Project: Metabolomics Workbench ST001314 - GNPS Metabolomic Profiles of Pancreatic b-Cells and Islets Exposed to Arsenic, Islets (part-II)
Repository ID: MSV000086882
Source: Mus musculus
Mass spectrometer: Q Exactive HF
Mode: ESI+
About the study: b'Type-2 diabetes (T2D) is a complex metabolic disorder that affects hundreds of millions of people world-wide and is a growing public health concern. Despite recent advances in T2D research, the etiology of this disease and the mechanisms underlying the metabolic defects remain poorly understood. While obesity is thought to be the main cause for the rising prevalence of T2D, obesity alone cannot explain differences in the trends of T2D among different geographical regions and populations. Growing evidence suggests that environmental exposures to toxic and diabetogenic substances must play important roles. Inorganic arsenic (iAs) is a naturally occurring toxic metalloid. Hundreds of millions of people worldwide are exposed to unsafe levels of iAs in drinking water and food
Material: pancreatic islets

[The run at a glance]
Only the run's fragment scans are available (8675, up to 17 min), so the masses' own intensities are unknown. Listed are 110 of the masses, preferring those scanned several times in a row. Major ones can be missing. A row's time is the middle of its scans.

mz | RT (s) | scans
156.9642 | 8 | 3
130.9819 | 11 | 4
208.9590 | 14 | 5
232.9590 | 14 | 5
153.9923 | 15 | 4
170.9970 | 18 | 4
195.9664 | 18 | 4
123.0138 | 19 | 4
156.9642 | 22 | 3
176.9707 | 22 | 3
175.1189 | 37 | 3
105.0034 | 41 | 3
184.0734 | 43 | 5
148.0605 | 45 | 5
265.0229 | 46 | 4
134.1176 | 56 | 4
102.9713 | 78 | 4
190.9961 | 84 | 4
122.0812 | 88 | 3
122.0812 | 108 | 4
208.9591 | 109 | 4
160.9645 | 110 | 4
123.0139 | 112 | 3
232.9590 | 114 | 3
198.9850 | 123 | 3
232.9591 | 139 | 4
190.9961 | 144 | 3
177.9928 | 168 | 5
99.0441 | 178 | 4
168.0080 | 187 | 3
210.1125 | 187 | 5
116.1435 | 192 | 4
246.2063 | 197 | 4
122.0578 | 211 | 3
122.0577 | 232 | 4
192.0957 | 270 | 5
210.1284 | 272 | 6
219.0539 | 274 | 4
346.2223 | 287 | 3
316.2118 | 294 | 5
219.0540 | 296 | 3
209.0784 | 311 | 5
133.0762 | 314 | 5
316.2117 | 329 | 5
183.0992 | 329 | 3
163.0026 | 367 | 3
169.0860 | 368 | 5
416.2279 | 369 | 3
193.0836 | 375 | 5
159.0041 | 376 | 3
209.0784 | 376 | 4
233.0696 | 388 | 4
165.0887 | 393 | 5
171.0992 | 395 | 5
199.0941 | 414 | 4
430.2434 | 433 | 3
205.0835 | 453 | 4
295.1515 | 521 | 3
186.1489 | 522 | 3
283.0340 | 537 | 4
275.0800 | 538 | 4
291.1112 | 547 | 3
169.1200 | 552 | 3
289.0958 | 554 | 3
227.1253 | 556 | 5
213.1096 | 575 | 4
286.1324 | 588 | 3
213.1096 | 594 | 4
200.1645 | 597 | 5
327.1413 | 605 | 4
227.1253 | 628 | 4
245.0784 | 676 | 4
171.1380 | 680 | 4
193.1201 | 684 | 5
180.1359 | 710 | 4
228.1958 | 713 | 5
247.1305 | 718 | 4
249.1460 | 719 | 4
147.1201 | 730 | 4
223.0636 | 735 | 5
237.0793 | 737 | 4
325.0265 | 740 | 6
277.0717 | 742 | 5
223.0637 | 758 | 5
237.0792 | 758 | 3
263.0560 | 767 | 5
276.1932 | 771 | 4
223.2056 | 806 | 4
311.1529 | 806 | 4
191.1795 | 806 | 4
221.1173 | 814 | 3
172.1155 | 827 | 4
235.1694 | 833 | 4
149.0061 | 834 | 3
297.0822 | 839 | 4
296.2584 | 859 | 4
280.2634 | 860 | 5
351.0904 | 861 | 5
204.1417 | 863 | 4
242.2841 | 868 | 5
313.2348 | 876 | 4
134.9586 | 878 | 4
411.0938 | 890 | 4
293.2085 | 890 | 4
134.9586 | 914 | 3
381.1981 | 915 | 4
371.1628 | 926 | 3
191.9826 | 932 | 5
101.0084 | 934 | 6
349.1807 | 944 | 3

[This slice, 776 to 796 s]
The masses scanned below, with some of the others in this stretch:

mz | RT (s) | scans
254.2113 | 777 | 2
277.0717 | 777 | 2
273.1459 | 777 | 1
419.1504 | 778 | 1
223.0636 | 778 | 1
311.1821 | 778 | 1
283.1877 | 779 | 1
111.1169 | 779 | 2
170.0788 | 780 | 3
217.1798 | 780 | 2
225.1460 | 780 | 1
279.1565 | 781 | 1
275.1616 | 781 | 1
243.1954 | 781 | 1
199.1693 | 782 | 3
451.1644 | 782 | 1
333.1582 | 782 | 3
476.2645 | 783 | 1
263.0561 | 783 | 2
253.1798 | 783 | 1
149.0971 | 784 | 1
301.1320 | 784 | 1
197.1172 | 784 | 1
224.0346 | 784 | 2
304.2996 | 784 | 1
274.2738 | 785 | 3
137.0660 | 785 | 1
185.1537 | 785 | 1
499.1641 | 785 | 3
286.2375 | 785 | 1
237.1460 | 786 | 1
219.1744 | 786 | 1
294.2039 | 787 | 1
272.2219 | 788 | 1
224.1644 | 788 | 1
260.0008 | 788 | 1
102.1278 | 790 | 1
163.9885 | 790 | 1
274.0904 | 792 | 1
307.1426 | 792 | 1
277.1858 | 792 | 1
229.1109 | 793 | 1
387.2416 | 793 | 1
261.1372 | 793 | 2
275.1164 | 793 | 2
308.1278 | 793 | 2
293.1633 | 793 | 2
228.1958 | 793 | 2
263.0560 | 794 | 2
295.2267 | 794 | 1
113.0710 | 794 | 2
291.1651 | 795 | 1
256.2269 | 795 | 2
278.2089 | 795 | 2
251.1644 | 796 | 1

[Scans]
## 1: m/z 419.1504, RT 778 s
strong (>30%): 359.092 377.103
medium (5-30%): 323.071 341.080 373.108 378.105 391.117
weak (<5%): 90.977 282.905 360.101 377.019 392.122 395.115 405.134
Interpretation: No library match. No formula scored well. Precursor loses C3H6 to 377.103, C2H6O to 373.108.

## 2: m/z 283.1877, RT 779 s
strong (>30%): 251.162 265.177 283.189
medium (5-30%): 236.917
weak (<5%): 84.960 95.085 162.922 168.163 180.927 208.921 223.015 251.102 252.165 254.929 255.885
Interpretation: C14H28NaO4+; most likely C14H28O4 as [M+Na]+. No structure assigned.
Peak formulas, by exact mass: 251.162 = C13H24NaO3+ (loss of CH4O); 265.177 = C14H26NaO3+ (loss of H2O); 283.189 = precursor

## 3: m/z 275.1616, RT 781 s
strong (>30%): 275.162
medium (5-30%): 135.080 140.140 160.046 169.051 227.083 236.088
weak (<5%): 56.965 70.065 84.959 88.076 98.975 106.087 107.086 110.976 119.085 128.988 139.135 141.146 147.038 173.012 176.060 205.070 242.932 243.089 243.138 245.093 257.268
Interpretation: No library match. No formula scored well.

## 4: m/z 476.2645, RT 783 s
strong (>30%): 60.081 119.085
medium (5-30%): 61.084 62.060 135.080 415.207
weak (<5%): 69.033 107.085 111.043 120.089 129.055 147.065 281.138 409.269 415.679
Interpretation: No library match. Tentative formulas, best first: C26H38NO7+, score 0.84. Assuming C26H38NO7+: fragment formulas: 281.138 C15H21O5+, 135.080 C9H11O+, 119.085 C9H11+.

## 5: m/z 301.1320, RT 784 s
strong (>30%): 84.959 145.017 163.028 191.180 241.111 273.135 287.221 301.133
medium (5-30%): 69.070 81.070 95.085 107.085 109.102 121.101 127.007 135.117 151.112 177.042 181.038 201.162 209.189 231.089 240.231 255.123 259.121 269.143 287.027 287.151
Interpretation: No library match. No formula scored well. Precursor loses C2H2O to 259.121, C2H4O2 to 241.111.

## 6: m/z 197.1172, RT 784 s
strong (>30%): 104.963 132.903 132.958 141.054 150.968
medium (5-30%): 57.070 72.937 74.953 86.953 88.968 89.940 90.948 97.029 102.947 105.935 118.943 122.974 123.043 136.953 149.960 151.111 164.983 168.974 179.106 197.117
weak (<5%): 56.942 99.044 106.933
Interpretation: Tentative composition C11H17O3+. This spectrum alone may not be enough to confirm it. Much of the strong signal is not assigned to this ion.

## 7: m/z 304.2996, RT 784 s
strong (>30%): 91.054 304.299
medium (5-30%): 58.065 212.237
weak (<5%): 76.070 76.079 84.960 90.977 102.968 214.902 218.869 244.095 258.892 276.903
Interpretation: [M]+ of C21H38N; a weak lead is Benzododecinium, CCCCCCCCCCCC[N+](C)(C)Cc1ccccc1 or something close to it. This spectrum alone may not be enough to confirm it.
Peak formulas, by exact mass: 58.065 = C3H8N+; 91.054 = C7H7+; 212.237 = C14H30N+ (loss of C7H8); 304.299 = precursor

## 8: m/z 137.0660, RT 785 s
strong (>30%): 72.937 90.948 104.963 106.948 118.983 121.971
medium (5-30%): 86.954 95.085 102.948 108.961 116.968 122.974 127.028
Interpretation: Reads as inorganic or metal-containing ion.

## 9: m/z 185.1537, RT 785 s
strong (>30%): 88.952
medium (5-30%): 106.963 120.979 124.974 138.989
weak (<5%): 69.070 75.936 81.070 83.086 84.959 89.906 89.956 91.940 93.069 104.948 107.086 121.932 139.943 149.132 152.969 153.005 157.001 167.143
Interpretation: Tentative composition C11H21O2+. Much of the strong signal is not assigned to this ion.

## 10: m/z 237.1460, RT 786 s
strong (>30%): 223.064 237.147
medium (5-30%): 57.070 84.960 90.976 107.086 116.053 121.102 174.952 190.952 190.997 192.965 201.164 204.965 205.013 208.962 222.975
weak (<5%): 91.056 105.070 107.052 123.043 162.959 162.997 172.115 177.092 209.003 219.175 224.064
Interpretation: Reads as siloxane background ion.

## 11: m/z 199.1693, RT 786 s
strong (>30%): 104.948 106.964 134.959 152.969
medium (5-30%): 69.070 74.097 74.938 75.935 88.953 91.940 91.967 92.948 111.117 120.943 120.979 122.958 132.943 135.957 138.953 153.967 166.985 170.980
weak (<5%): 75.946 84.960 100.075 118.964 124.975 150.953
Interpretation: The ion is C12H23O2+. This ion alone may not settle the call. Much of the strong signal is not assigned to this ion.

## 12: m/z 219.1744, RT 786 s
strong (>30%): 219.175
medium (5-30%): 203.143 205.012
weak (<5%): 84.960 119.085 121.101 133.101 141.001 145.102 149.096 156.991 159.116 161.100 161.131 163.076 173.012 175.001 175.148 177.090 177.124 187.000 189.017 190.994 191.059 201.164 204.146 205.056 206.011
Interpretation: Tentative composition C15H23O+.

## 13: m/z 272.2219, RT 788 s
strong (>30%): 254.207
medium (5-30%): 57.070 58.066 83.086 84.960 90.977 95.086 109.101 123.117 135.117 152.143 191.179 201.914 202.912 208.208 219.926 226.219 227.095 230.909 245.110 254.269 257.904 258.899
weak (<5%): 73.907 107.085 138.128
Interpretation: The ion is C15H30NO3+.

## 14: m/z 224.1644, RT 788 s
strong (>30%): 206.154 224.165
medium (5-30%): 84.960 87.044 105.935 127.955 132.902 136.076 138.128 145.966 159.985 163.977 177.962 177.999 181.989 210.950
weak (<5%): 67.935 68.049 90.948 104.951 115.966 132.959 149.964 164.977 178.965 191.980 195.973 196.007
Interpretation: C13H22NO2+; most likely C13H21NO2 as [M+H]+. No structure assigned.

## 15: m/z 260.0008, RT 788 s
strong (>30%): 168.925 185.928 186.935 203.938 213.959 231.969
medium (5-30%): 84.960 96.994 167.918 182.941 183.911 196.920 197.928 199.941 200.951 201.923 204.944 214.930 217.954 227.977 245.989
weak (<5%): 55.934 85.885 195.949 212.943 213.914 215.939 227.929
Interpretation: Reads as inorganic or metal-containing ion.

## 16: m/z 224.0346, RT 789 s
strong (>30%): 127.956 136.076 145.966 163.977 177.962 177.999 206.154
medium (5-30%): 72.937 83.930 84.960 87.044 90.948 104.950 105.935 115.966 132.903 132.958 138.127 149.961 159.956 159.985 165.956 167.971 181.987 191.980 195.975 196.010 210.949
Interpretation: Reads as inorganic or metal-containing ion.

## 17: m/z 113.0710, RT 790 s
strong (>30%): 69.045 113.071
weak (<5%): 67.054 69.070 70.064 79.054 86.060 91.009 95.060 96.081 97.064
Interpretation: Tentatively OCCn1ccnc1 (C5H8N2O, [M+H]+).
Candidates for C5H8N2O [M+H]+, with the chance of each: 57% OCCn1ccnc1; 43% not listed
Peak formulas, by exact mass: 69.045 = C3H5N2+ (loss of C2H4O); 70.064 = C4H8N+ (loss of HNCO); 86.060 = C4H8NO+ (loss of HCN); 95.060 = C5H7N2+ (loss of H2O); 113.071 = precursor

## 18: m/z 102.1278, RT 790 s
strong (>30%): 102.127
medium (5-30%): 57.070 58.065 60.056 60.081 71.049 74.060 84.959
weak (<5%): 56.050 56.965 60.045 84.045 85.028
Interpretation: The ion is C6H16N+.

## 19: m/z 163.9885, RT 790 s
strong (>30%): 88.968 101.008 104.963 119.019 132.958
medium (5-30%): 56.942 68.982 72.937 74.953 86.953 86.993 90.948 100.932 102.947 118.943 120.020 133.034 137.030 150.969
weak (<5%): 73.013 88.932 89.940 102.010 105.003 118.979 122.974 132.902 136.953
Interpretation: Reads as inorganic or metal-containing ion.

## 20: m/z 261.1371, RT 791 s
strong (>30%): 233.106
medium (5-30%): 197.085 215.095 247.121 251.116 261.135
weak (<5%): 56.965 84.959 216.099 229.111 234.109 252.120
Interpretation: Reads as metal adduct ion.

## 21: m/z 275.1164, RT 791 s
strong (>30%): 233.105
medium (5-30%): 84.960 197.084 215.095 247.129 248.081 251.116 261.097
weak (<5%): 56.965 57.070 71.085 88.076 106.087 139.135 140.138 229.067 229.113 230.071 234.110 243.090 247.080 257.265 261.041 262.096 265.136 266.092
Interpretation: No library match. No formula scored well. Precursor loses C2H2O to 233.105, C2H4O2 to 215.095.

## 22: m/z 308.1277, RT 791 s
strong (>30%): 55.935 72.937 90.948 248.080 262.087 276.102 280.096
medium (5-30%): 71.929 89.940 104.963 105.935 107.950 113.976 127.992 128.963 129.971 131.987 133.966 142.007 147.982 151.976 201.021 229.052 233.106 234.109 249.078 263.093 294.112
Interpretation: Likely iron adduct ion: FeC12H28O5+.

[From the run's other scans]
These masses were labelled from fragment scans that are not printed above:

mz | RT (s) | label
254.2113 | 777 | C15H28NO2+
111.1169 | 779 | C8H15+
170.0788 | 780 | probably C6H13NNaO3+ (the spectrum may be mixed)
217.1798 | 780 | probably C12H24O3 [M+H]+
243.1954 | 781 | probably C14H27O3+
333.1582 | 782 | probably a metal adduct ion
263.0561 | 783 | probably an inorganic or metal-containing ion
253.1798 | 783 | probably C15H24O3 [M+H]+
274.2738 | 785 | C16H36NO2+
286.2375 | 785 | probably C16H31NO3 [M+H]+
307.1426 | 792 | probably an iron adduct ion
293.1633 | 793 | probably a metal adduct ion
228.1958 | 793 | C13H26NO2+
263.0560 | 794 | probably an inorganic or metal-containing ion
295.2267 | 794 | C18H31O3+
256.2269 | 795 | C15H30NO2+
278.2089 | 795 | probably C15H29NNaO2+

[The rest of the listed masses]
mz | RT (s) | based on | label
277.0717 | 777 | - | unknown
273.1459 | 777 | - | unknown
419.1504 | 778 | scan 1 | unknown
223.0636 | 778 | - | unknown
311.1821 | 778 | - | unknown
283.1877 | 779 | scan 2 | probably C14H28O4 [M+Na]+
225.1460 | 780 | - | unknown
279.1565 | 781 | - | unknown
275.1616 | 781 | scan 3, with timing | probably [M+Na]+ of the molecule that gives 253.1798 (C15H24O3)
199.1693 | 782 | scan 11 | probably C12H23O2+ (the spectrum may be mixed)
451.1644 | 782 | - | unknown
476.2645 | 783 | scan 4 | unknown
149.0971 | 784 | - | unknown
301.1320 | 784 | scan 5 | unknown
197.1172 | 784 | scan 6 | tentatively C11H17O3+ (the spectrum may be mixed)
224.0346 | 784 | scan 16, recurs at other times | probably an inorganic or metal-containing ion (perhaps background, or a peak's tail)
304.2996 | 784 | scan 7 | tentatively Benzododecinium or an isomer, C21H38N [M]+, usually a lab contaminant
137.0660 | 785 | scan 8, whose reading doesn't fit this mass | unknown
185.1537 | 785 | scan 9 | tentatively C11H21O2+ (the spectrum may be mixed)
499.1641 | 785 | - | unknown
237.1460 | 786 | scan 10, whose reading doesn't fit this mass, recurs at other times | unknown (perhaps background, or a peak's tail)
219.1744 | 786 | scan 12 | tentatively C15H23O+
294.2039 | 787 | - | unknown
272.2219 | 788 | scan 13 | probably C15H30NO3+
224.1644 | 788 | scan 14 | probably C13H21NO2 [M+H]+
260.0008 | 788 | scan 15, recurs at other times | probably an inorganic or metal-containing ion (perhaps background, or a peak's tail)
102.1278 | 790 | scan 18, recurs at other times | probably C6H16N+ (perhaps background, or a peak's tail)
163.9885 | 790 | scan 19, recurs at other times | probably an inorganic or metal-containing ion (perhaps background, or a peak's tail)
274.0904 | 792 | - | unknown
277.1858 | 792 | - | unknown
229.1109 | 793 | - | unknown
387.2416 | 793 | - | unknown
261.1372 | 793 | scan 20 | probably a metal adduct ion
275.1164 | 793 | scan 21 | unknown
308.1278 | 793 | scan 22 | probably an iron adduct ion
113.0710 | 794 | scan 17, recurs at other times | tentatively OCCn1ccnc1, C5H8N2O [M+H]+ (perhaps background, or a peak's tail)
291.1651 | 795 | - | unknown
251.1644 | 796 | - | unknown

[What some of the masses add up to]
- At 783 s, 2 masses probably come from one molecule, C15H24O3: 253.1798 [M+H]+ and 275.1616 [M+Na]+.